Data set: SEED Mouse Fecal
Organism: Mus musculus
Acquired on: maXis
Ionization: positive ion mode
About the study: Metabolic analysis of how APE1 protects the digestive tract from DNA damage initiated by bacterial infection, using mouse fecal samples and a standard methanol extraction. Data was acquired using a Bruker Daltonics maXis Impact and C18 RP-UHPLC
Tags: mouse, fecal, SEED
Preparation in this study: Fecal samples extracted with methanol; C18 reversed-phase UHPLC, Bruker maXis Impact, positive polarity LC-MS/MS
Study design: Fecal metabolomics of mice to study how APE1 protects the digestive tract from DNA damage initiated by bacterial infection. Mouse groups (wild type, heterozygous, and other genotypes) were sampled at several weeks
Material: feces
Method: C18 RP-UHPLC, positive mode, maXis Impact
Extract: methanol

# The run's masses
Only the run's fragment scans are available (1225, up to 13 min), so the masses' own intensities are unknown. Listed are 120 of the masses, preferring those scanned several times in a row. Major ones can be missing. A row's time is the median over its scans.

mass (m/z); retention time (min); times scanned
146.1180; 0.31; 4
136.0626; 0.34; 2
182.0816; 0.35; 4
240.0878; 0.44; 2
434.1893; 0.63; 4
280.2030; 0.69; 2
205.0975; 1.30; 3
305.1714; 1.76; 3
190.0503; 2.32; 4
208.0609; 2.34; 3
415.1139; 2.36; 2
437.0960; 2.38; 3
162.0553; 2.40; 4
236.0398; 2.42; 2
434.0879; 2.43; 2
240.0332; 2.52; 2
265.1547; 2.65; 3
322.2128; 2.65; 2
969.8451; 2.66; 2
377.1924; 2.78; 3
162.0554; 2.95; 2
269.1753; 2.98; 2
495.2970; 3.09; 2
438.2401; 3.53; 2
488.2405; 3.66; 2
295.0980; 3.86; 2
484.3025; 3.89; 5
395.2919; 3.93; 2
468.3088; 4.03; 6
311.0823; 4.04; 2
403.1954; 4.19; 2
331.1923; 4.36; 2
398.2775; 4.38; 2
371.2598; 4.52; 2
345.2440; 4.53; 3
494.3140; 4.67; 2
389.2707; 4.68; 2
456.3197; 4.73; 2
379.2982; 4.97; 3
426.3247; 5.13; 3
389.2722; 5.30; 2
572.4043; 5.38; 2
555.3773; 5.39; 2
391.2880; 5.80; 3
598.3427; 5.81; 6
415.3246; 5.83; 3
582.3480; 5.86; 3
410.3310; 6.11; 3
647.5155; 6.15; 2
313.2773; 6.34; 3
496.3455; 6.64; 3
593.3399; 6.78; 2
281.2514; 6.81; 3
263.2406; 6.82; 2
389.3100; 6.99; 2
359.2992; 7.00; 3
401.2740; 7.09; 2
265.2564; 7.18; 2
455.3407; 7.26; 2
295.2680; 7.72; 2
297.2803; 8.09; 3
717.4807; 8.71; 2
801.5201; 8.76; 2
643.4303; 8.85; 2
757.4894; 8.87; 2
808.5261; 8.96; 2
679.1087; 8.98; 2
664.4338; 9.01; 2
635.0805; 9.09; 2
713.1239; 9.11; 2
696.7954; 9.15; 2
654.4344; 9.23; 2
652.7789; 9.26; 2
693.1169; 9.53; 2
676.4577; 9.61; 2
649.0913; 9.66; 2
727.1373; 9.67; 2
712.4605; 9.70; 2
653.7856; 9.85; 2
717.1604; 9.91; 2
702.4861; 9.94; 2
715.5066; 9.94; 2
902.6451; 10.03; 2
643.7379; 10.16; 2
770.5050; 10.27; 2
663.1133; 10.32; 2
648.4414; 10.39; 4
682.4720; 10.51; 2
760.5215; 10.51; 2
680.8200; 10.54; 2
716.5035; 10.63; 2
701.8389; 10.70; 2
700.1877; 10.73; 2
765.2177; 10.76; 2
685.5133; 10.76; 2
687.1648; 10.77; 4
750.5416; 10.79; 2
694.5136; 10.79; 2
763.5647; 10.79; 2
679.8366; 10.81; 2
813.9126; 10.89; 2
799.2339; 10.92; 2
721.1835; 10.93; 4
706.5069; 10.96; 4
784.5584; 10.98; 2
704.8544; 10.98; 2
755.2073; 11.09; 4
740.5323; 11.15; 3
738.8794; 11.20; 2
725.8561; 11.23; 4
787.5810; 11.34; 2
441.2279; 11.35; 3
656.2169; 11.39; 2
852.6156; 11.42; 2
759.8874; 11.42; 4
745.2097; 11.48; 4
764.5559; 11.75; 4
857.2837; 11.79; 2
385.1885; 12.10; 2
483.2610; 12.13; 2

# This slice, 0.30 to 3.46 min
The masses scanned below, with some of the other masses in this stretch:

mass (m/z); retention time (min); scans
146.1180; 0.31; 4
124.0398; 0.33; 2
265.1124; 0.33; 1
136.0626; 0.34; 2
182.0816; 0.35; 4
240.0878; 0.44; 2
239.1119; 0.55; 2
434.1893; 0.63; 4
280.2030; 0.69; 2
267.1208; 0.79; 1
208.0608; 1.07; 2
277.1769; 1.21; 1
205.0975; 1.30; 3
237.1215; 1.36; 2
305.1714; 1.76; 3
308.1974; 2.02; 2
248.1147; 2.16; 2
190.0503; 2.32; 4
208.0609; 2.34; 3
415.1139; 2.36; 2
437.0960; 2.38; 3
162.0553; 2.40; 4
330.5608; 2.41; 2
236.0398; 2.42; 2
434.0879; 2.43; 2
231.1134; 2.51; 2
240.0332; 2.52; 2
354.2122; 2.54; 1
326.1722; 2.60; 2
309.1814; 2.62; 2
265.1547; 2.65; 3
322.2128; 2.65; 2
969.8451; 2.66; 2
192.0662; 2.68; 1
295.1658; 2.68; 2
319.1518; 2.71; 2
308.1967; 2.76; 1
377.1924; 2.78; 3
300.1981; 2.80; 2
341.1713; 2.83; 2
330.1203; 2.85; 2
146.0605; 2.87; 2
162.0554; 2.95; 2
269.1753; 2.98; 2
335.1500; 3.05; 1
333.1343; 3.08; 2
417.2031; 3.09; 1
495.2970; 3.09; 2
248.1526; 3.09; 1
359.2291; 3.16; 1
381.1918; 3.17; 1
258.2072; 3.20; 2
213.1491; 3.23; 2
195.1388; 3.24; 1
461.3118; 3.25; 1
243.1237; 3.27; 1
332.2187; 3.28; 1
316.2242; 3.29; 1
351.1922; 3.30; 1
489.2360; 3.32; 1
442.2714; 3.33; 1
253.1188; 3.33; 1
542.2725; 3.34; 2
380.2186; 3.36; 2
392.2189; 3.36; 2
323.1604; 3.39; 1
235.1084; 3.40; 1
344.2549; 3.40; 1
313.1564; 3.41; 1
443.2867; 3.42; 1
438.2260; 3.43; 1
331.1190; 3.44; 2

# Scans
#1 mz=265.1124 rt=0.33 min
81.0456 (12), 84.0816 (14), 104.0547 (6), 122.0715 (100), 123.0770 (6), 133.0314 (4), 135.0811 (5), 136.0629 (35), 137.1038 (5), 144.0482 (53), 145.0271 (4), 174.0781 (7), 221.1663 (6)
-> Composition C12H17N4OS+; not identified further. Class: Diazines.
Assigned peaks:
144.0482 C6H10NOS+ (loss of C6H7N3)
135.0811 C9H11O+ (loss of C3H6N4S)
122.0715 C6H8N3+ (loss of C6H9NOS)
104.0547 C4H10NS+ (loss of C8H7N3O)
84.0816 C5H10N+ (loss of C7H7N3OS)
81.0456 C4H5N2+ (loss of C8H12N2OS)

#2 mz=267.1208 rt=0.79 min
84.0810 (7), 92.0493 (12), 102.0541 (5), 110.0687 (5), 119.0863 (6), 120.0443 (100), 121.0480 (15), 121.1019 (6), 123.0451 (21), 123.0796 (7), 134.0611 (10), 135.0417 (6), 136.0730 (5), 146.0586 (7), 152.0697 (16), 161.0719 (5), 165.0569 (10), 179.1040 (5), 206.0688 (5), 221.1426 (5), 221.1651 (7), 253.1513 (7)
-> Best ion formula, uncertain: C12H20NaO5+. The call may need more than this one scan.
Assigned peaks:
179.1040 C9H16NaO2+ (loss of C3H4O3)
165.0569 C9H9O3+
135.0417 C6H8NaO2+ (loss of C6H12O3)
123.0451 C7H7O2+
121.1019 C9H13+ (loss of C3H7NaO5)
119.0863 C9H11+

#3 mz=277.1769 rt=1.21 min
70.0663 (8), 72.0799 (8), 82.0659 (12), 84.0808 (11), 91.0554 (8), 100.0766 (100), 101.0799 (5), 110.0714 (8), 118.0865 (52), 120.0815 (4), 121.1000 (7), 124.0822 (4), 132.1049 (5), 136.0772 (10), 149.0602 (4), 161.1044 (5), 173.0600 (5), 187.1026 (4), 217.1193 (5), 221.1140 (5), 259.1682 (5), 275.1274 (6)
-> Likely formula C12H24N2O5 ([M+H]+, ion C12H25N2O5+). Class: Carboxylic acids and derivatives.
Assigned peaks:
259.1682 C12H23N2O4+ (loss of H2O)
221.1140 C8H17N2O5+ (loss of C4H8)
217.1193 C9H17N2O4+ (loss of C3H8O)
149.0602 C9H9O2+
136.0772 C8H10NO+
120.0815 C8H10N+
118.0865 C5H12NO2+ (loss of C7H13NO3)
100.0766 C5H10NO+ (loss of C7H15NO4)
91.0554 C7H7+
84.0808 C5H10N+ (loss of C7H15NO5)
82.0659 C5H8N+ (loss of C7H17NO5)
72.0799 C4H10N+
70.0663 C4H8N+

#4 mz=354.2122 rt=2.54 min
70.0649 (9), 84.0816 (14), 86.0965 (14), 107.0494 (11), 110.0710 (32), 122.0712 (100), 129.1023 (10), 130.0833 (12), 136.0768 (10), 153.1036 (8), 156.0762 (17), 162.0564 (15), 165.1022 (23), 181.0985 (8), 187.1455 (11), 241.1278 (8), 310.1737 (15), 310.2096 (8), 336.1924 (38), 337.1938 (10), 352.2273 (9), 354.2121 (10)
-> By mass alone: 86.0965 C5H12N+, 84.0816 C5H10N+, 70.0649 C4H8N+.

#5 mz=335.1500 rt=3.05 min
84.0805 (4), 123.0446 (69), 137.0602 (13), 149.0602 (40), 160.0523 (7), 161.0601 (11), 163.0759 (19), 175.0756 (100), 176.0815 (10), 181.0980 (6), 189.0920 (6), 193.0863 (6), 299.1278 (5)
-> Likely formula C18H22O6 ([M+H]+, ion C18H23O6+).
Assigned peaks:
299.1278 C18H19O4+ (loss of 2 H2O)
193.0863 C11H13O3+ (loss of C7H10O3)
189.0920 C12H13O2+ (loss of C6H10O4)
175.0756 C11H11O2+ (loss of C7H12O4)
163.0759 C10H11O2+ (loss of C8H12O4)
161.0601 C10H9O2+ (loss of C8H14O4)
149.0602 C9H9O2+ (loss of C9H14O4)
137.0602 C8H9O2+ (loss of C10H14O4)
123.0446 C7H7O2+

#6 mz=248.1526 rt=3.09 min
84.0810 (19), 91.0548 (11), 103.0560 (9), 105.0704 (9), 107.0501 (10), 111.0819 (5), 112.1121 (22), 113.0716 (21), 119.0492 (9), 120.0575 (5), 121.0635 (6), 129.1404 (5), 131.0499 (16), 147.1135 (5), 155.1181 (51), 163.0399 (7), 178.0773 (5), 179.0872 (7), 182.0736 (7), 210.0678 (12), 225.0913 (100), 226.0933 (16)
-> By mass alone: 129.1404 C7H17N2+, 112.1121 C7H14N+, 84.0810 C5H10N+.

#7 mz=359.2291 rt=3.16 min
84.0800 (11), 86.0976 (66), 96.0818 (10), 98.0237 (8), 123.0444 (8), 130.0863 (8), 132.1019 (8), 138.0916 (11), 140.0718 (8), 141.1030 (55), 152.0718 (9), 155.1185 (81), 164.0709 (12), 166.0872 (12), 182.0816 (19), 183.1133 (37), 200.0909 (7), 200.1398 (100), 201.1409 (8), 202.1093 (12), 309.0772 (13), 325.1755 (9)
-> Likely formula C16H30N4O5 ([M+H]+, ion C16H31N4O5+).
Assigned peaks:
202.1093 C9H16NO4+ (loss of C7H15N3O)
200.1398 C9H18N3O2+ (loss of C7H13NO3)
183.1133 C9H15N2O2+ (loss of C7H16N2O3)
182.0816 C9H12NO3+ (loss of C7H19N3O2)
166.0872 C9H12NO2+ (loss of C7H19N3O3)
164.0709 C9H10NO2+
155.1185 C8H15N2O+
152.0718 C8H10NO2+
141.1030 C7H13N2O+
140.0718 C7H10NO2+
138.0916 C8H12NO+
132.1019 C6H14NO2+
130.0863 C6H12NO2+
123.0444 C7H7O2+
98.0237 C4H4NO2+
96.0818 C6H10N+
86.0976 C5H12N+
84.0800 C5H10N+

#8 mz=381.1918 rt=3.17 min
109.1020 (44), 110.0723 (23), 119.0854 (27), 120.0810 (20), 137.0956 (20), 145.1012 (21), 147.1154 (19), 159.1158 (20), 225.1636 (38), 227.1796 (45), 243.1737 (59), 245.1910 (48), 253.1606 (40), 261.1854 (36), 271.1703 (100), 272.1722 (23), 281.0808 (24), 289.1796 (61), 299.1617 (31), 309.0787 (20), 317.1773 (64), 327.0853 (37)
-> Neutral losses: CH2O2 + H2O to 317.1773.

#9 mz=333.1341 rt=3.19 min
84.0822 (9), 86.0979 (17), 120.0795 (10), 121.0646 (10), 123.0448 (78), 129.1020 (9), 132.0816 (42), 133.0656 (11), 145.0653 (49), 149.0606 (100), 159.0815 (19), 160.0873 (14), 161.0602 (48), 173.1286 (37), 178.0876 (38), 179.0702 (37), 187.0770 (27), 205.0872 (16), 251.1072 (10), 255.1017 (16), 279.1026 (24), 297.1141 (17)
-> Neutral losses: 2 H2O to 297.1141, 3 H2O to 279.1026, C6H10O4 to 187.0770. By mass alone: 86.0979 C5H12N+, 84.0822 C5H10N+.

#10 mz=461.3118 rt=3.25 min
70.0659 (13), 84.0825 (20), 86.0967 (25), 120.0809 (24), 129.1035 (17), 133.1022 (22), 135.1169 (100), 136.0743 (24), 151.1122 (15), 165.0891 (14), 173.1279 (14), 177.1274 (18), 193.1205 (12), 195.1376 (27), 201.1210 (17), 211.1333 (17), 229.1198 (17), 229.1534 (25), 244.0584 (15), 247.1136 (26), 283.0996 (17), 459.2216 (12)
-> By mass alone: 86.0967 C5H12N+, 84.0825 C5H10N+, 70.0659 C4H8N+.

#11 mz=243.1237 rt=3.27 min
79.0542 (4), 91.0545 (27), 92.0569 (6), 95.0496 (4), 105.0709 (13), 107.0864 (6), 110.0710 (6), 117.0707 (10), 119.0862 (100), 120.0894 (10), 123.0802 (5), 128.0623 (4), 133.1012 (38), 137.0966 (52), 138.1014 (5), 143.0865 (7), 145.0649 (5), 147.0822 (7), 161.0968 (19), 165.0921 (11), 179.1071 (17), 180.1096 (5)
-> Likely formula C12H18O5 ([M+H]+, ion C12H19O5+).
Assigned peaks:
179.1071 C11H15O2+ (loss of CH2O2 + H2O)
165.0921 C10H13O2+ (loss of C2H6O3)
161.0968 C11H13O+
147.0822 C10H11O+
145.0649 C10H9O+
143.0865 C11H11+
137.0966 C9H13O+ (loss of C3H6O4)
133.1012 C10H13+ (loss of C2H6O5)
123.0802 C8H11O+ (loss of C4H8O4)
119.0862 C9H11+ (loss of C3H8O5)
117.0707 C9H9+
107.0864 C8H11+ (loss of C4H8O5)
105.0709 C8H9+ (loss of C4H10O5)
95.0496 C6H7O+ (loss of C6H12O4)
91.0545 C7H7+ (loss of C5H12O5)
79.0542 C6H7+ (loss of C6H12O5)

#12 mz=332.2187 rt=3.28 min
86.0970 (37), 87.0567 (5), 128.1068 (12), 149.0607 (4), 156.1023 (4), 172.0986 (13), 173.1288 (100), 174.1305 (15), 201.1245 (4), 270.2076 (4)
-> Tentatively Ser-Ile-Leu, CCC(C)C(NC(=O)C(N)CO)C(=O)NC(CC(C)C)C(=O)O or a related isomer (C15H29N3O5, [M+H]+). Class: Carboxylic acids and derivatives.
Assigned peaks:
201.1245 C9H17N2O3+ (loss of C6H13NO2)
173.1288 C8H17N2O2+ (loss of C7H13NO3)
172.0986 C8H14NO3+ (loss of C7H16N2O2)
156.1023 C8H14NO2+ (loss of C7H16N2O3)
149.0607 C9H9O2+
128.1068 C7H14NO+
87.0567 C3H7N2O+
86.0970 C5H12N+

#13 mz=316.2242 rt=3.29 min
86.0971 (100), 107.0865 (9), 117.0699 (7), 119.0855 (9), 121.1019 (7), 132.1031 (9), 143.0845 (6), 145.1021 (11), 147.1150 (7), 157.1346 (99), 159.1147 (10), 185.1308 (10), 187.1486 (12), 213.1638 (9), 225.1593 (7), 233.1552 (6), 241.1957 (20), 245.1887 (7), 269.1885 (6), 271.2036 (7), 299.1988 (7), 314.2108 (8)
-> Best ion formula, uncertain: C15H30N3O4+.
Candidates for C15H29N3O4 [M+H]+, with the chance of each:
Ile-Ala-Ile, CCC(C)C(N)C(=O)NC(C)C(=O)NC(C(=O)O)C(C)CC: 0.08
Ala-Leu-Leu, CC(C)CC(NC(=O)C(CC(C)C)NC(=O)C(C)N)C(=O)O: 0.07
Ala-Leu-Ile, CCC(C)C(NC(=O)C(CC(C)C)NC(=O)C(C)N)C(=O)O: 0.06
Ala-Ile-Ile, CCC(C)C(NC(=O)C(NC(=O)C(C)N)C(C)CC)C(=O)O: 0.06
Ala-Ile-Leu, CCC(C)C(NC(=O)C(C)N)C(=O)NC(CC(C)C)C(=O)O: 0.06
not listed: 0.67
Assigned peaks:
299.1988 C15H27N2O4+ (loss of NH3)
271.2036 C14H27N2O3+ (loss of CH3NO)
269.1885 C14H25N2O3+ (loss of CH5NO)
245.1887 C12H25N2O3+ (loss of C3H5NO)
225.1593 C12H21N2O2+ (loss of C3H9NO2)
187.1486 C14H19+
185.1308 C9H17N2O2+ (loss of C6H13NO2)
159.1147 C7H15N2O2+ (loss of C8H15NO2)
157.1346 C8H17N2O+ (loss of C7H13NO3)
147.1150 C6H15N2O2+ (loss of C9H15NO2)
145.1021 C11H13+
143.0845 C11H11+
132.1031 C6H14NO2+ (loss of C9H16N2O2)
121.1019 C9H13+ (loss of C6H17N3O4)
119.0855 C9H11+
117.0699 C9H9+
107.0865 C8H11+
86.0971 C5H12N+

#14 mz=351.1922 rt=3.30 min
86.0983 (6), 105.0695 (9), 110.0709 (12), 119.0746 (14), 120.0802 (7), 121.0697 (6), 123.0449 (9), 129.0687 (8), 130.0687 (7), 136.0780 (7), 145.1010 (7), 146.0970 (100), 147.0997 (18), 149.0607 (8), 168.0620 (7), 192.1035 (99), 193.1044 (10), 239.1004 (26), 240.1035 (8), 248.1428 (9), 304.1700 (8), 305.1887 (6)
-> Best ion formula, uncertain: C16H28N2NaO5+. This ion alone may not settle the call.
Assigned peaks:
305.1887 C15H26N2NaO3+ (loss of CH2O2)
239.1004 C9H16N2NaO4+ (loss of C7H12O)
192.1035 C11H14NO2+
149.0607 C9H9O2+
146.0970 C10H12N+
136.0780 C8H10NO+
123.0449 C7H7O2+
86.0983 C5H12N+

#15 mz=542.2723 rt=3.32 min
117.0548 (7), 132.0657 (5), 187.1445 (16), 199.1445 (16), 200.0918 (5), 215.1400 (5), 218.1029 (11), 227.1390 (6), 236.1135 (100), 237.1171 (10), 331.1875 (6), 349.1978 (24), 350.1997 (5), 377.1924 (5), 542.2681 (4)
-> Likely formula C25H39N3O10 ([M+H]+, ion C25H40N3O10+).
Candidates for C25H39N3O10 [M+H]+, with the chance of each:
CC(C)CC(NC(=O)C(NCC(=O)C(O)C(O)C(O)CO)C(C)O)C(=O)NC(Cc1ccccc1)C(=O)O (in silico): 0.15
CCC(C)C(NC(=O)C(NCC(=O)C(O)C(O)C(O)CO)C(C)O)C(=O)NC(Cc1ccccc1)C(=O)O (in silico): 0.03
not listed: 0.82
Assigned peaks:
542.2681 C25H40N3O10+ precursor
349.1978 C15H29N2O7+ (loss of C10H11NO3)
331.1875 C15H27N2O6+
236.1135 C9H18NO6+
227.1390 C11H19N2O3+
218.1029 C9H16NO5+
215.1400 C10H19N2O3+
200.0918 C9H14NO4+
199.1445 C10H19N2O2+
187.1445 C9H19N2O2+
132.0657 C5H10NO3+
117.0548 C5H9O3+

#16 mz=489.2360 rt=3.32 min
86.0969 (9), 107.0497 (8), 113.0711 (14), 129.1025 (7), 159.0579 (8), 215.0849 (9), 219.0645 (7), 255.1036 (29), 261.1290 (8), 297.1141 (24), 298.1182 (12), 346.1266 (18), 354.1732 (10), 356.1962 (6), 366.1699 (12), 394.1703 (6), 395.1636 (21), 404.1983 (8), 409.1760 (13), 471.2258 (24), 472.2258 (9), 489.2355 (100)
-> Neutral losses: H2O to 471.2258. By mass alone: 86.0969 C5H12N+. Candidate ion formulas, none certain: C24H33N4O7+, score 0.23.

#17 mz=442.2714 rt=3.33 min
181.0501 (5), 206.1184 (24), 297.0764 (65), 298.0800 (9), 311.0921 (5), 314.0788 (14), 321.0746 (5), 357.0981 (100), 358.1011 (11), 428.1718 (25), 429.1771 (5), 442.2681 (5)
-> Composition C25H36N3O4+; not identified further. A better scan would help confirm this. Much of the strong signal is not assigned to this ion.

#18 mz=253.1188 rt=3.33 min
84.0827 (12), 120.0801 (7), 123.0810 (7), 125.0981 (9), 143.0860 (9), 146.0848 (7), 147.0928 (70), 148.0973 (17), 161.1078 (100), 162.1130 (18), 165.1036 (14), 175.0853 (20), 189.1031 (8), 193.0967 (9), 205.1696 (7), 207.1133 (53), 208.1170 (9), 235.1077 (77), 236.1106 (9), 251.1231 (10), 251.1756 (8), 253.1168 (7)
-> Likely formula C12H16N2O4 ([M+H]+, ion C12H17N2O4+).
Candidates for C12H16N2O4 [M+H]+, with the chance of each:
3-ethyl-2,5-pyrazinedipropanoic acid, CCc1nc(CCC(=O)O)cnc1CCC(=O)O: 0.51
Cc1nc(CCC(=O)O)c(C)nc1CCC(=O)O: 0.07
not listed: 0.42
Assigned peaks:
253.1168 C12H17N2O4+ precursor
235.1077 C12H15N2O3+ (loss of H2O)
207.1133 C11H15N2O2+ (loss of CH2O2)
193.0967 C10H13N2O2+ (loss of C2H4O2)
189.1031 C11H13N2O+ (loss of CH2O2 + H2O)
165.1036 C9H13N2O+ (loss of C3H4O3)
161.1078 C10H13N2+ (loss of C2H4O4)
147.0928 C9H11N2+ (loss of C3H6O4)
143.0860 C11H11+ (loss of CH6N2O4)
125.0981 C8H13O+ (loss of C4H4N2O3)
123.0810 C8H11O+ (loss of C4H6N2O3)
120.0801 C8H10N+ (loss of C4H7NO4)
84.0827 C5H10N+ (loss of C7H7NO4)

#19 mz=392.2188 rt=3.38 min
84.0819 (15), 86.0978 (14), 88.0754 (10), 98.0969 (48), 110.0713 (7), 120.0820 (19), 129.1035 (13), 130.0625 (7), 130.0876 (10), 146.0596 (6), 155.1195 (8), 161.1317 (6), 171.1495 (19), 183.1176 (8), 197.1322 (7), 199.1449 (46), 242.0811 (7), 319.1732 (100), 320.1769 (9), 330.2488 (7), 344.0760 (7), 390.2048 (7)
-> By mass alone: 98.0969 C6H12N+, 88.0754 C4H10NO+, 86.0978 C5H12N+, 84.0819 C5H10N+. Candidate ion formulas, none certain: C20H30N3O5+, score 0.13.

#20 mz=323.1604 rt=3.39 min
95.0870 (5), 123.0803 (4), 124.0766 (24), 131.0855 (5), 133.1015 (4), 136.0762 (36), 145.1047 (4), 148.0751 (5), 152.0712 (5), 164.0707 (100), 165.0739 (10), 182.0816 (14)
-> Composition C16H23N2O5+; not identified further.
Assigned peaks:
182.0816 C9H12NO3+ (loss of C7H11NO2)
164.0707 C9H10NO2+ (loss of C7H13NO3)
152.0712 C8H10NO2+ (loss of C8H13NO3)
148.0751 C9H10NO+ (loss of C7H13NO4)
136.0762 C8H10NO+ (loss of C8H13NO4)
133.1015 C10H13+ (loss of C6H10N2O5)
131.0855 C10H11+ (loss of C6H12N2O5)
124.0766 C7H10NO+ (loss of C9H13NO4)
123.0803 C8H11O+
95.0870 C7H11+

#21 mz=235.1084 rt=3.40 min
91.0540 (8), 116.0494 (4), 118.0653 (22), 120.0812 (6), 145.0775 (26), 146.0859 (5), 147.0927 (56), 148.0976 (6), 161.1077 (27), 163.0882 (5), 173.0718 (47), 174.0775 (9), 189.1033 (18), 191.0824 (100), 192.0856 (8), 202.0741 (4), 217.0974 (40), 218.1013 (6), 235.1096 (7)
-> Tentatively 4-(2-hydroxyethyl)-6,7-dimethyl-1H-quinoxaline-2,3-dione, Cc1cc2[nH]c(=O)c(=O)n(CCO)c2cc1C (C12H14N2O3, [M+H]+).
Candidates for C12H14N2O3 [M+H]+, with the chance of each:
4-(2-hydroxyethyl)-6,7-dimethyl-1H-quinoxaline-2,3-dione, Cc1cc2[nH]c(=O)c(=O)n(CCO)c2cc1C: 0.57
not listed: 0.43
Assigned peaks:
235.1096 C12H15N2O3+ precursor
217.0974 C12H13N2O2+ (loss of H2O)
191.0824 C10H11N2O2+ (loss of C2H4O)
189.1033 C11H13N2O+ (loss of CH2O2)
173.0718 C10H9N2O+ (loss of C2H6O2)
163.0882 C9H11N2O+ (loss of C3H4O2)
161.1077 C10H13N2+ (loss of C2H2O3)
147.0927 C9H11N2+ (loss of C3H4O3)
145.0775 C9H9N2+ (loss of C3H6O3)
120.0812 C8H10N+ (loss of C4H5NO3)
118.0653 C8H8N+ (loss of C4H7NO3)
116.0494 C8H6N+ (loss of C4H9NO3)
91.0540 C7H7+ (loss of C5H8N2O3)

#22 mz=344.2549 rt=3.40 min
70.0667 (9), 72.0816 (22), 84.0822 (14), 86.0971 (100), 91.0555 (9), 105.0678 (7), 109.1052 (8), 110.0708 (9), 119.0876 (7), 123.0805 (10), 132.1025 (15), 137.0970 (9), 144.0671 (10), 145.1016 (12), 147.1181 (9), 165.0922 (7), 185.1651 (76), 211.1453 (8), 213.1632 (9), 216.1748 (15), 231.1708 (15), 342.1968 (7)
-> Likely formula C17H33N3O4 ([M+H]+, ion C17H34N3O4+). Class: Polypeptides. A better scan would help confirm this.
Assigned peaks:
231.1708 C11H23N2O3+ (loss of C6H11NO)
216.1748 C15H22N+
211.1453 C11H19N2O2+ (loss of C6H15NO2)
185.1651 C10H21N2O+ (loss of C7H13NO3)
165.0922 C10H13O2+
147.1181 C11H15+
145.1016 C11H13+
144.0671 C6H10NO3+
137.0970 C9H13O+
132.1025 C6H14NO2+
123.0805 C8H11O+
119.0876 C9H11+
110.0708 C5H8N3+
105.0678 C3H9N2O2+
91.0555 C7H7+
86.0971 C5H12N+
84.0822 C5H10N+
72.0816 C4H10N+
70.0667 C4H8N+

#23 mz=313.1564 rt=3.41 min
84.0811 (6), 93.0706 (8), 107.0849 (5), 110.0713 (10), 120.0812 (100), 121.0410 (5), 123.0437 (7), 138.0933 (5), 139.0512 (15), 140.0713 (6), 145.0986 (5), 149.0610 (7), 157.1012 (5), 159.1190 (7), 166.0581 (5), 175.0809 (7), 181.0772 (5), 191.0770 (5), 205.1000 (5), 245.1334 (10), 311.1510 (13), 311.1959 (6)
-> Likely formula C18H20N2O3 ([M+H]+, ion C18H21N2O3+).
Candidates for C18H20N2O3 [M+H]+, with the chance of each:
Phe-Phe, NC(Cc1ccccc1)C(=O)NC(Cc1ccccc1)C(=O)O: 0.38
not listed: 0.62
Assigned peaks:
181.0772 C12H9N2+ (loss of C6H12O3)
159.1190 C12H15+ (loss of C6H6N2O3)
157.1012 C12H13+ (loss of C6H8N2O3)
149.0610 C9H9O2+ (loss of C9H12N2O)
145.0986 C6H13N2O2+ (loss of C12H8O)
140.0713 C7H10NO2+ (loss of C11H11NO)
139.0512 C6H7N2O2+ (loss of C12H14O)
138.0933 C8H12NO+ (loss of C10H9NO2)
123.0437 C7H7O2+ (loss of C11H14N2O)
121.0410 C6H5N2O+ (loss of C12H16O2)
120.0812 C8H10N+ (loss of C10H11NO3)
107.0849 C8H11+
93.0706 C7H9+
84.0811 C5H10N+

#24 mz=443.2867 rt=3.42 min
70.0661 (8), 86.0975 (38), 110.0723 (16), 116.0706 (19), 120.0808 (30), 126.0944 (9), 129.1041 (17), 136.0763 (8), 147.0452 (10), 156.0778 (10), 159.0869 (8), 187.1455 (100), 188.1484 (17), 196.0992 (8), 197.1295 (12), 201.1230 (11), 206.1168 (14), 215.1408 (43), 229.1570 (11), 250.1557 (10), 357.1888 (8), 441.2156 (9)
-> Best ion formula, uncertain: C21H39N4O6+.
Assigned peaks:
250.1557 C13H20N3O2+ (loss of C8H19NO4)
229.1570 C11H21N2O3+
215.1408 C10H19N2O3+
201.1230 C9H17N2O3+
197.1295 C10H17N2O2+
196.0992 C10H14NO3+
187.1455 C9H19N2O2+
159.0869 C5H11N4O2+
156.0778 C6H10N3O2+
147.0452 C9H7O2+
136.0763 C8H10NO+
129.1041 C6H13N2O+
120.0808 C8H10N+
116.0706 C5H10NO2+
110.0723 C5H8N3+
86.0975 C5H12N+
70.0661 C4H8N+

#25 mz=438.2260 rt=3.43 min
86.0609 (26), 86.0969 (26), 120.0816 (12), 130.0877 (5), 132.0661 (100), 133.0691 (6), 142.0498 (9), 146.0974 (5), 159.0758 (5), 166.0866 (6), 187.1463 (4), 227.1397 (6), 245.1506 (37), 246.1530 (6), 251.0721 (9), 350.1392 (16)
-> By mass alone: 132.0661 C5H10NO3+, 86.0969 C5H12N+, 86.0609 C4H8NO+. Candidate ion formulas, none certain: C21H32N3O7+, score 0.18.

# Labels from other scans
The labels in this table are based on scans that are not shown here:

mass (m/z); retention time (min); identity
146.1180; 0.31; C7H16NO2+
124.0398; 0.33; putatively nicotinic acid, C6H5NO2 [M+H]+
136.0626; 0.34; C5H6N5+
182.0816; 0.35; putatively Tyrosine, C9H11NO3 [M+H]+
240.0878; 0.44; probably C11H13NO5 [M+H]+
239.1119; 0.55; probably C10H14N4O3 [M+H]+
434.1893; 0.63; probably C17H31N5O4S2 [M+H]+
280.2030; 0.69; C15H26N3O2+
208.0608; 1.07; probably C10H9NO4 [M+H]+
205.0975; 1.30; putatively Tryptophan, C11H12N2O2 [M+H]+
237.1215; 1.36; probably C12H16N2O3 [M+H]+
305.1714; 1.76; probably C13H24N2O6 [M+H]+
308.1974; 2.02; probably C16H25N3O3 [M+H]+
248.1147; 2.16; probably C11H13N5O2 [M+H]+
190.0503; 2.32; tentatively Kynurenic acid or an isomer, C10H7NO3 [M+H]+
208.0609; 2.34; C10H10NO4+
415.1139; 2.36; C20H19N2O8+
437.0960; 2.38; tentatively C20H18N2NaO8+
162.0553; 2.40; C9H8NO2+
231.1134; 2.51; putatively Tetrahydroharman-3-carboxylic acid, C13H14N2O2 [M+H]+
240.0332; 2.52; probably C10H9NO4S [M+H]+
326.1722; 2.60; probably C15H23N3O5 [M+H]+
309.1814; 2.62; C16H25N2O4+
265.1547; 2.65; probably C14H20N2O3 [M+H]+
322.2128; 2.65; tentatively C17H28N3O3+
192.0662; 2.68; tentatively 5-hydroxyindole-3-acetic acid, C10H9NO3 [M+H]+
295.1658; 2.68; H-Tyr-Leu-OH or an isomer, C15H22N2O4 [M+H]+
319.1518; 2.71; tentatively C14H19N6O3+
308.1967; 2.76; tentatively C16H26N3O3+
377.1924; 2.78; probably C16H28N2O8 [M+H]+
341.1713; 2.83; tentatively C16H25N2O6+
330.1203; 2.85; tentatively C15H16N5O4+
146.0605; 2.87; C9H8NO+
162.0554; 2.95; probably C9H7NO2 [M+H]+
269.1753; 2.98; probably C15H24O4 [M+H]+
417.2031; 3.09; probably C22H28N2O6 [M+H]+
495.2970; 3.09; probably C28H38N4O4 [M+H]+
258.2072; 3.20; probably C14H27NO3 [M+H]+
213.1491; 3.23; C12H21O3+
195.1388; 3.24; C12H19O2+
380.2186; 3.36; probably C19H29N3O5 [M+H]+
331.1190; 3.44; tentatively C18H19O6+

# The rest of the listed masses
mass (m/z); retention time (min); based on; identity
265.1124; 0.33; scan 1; C12H17N4OS+
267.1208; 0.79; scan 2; tentatively C12H20NaO5+
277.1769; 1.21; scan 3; probably C12H24N2O5 [M+H]+
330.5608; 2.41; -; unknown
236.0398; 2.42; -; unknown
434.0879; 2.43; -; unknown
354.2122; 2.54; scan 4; unknown
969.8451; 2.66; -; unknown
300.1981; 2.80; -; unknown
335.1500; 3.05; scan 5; probably C18H22O6 [M+H]+
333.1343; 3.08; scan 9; unknown
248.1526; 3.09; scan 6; unknown
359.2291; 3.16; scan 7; probably C16H30N4O5 [M+H]+
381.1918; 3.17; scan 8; unknown
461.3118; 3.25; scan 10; unknown
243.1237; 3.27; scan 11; probably C12H18O5 [M+H]+
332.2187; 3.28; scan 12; tentatively Ser-Ile-Leu or an isomer, C15H29N3O5 [M+H]+
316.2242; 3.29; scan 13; tentatively C15H30N3O4+
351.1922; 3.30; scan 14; tentatively C16H28N2NaO5+
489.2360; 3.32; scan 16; unknown
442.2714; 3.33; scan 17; probably C25H36N3O4+ (the spectrum may be mixed)
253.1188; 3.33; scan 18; probably C12H16N2O4 [M+H]+
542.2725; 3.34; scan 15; probably C25H39N3O10 [M+H]+
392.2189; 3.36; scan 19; unknown
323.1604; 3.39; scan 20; C16H23N2O5+
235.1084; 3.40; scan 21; tentatively 4-(2-hydroxyethyl)-6,7-dimethyl-1H-quinoxaline-2,3-dione, C12H14N2O3 [M+H]+
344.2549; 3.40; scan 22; probably C17H33N3O4 [M+H]+
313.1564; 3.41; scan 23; probably C18H20N2O3 [M+H]+
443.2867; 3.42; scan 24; tentatively C21H39N4O6+
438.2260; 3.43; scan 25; unknown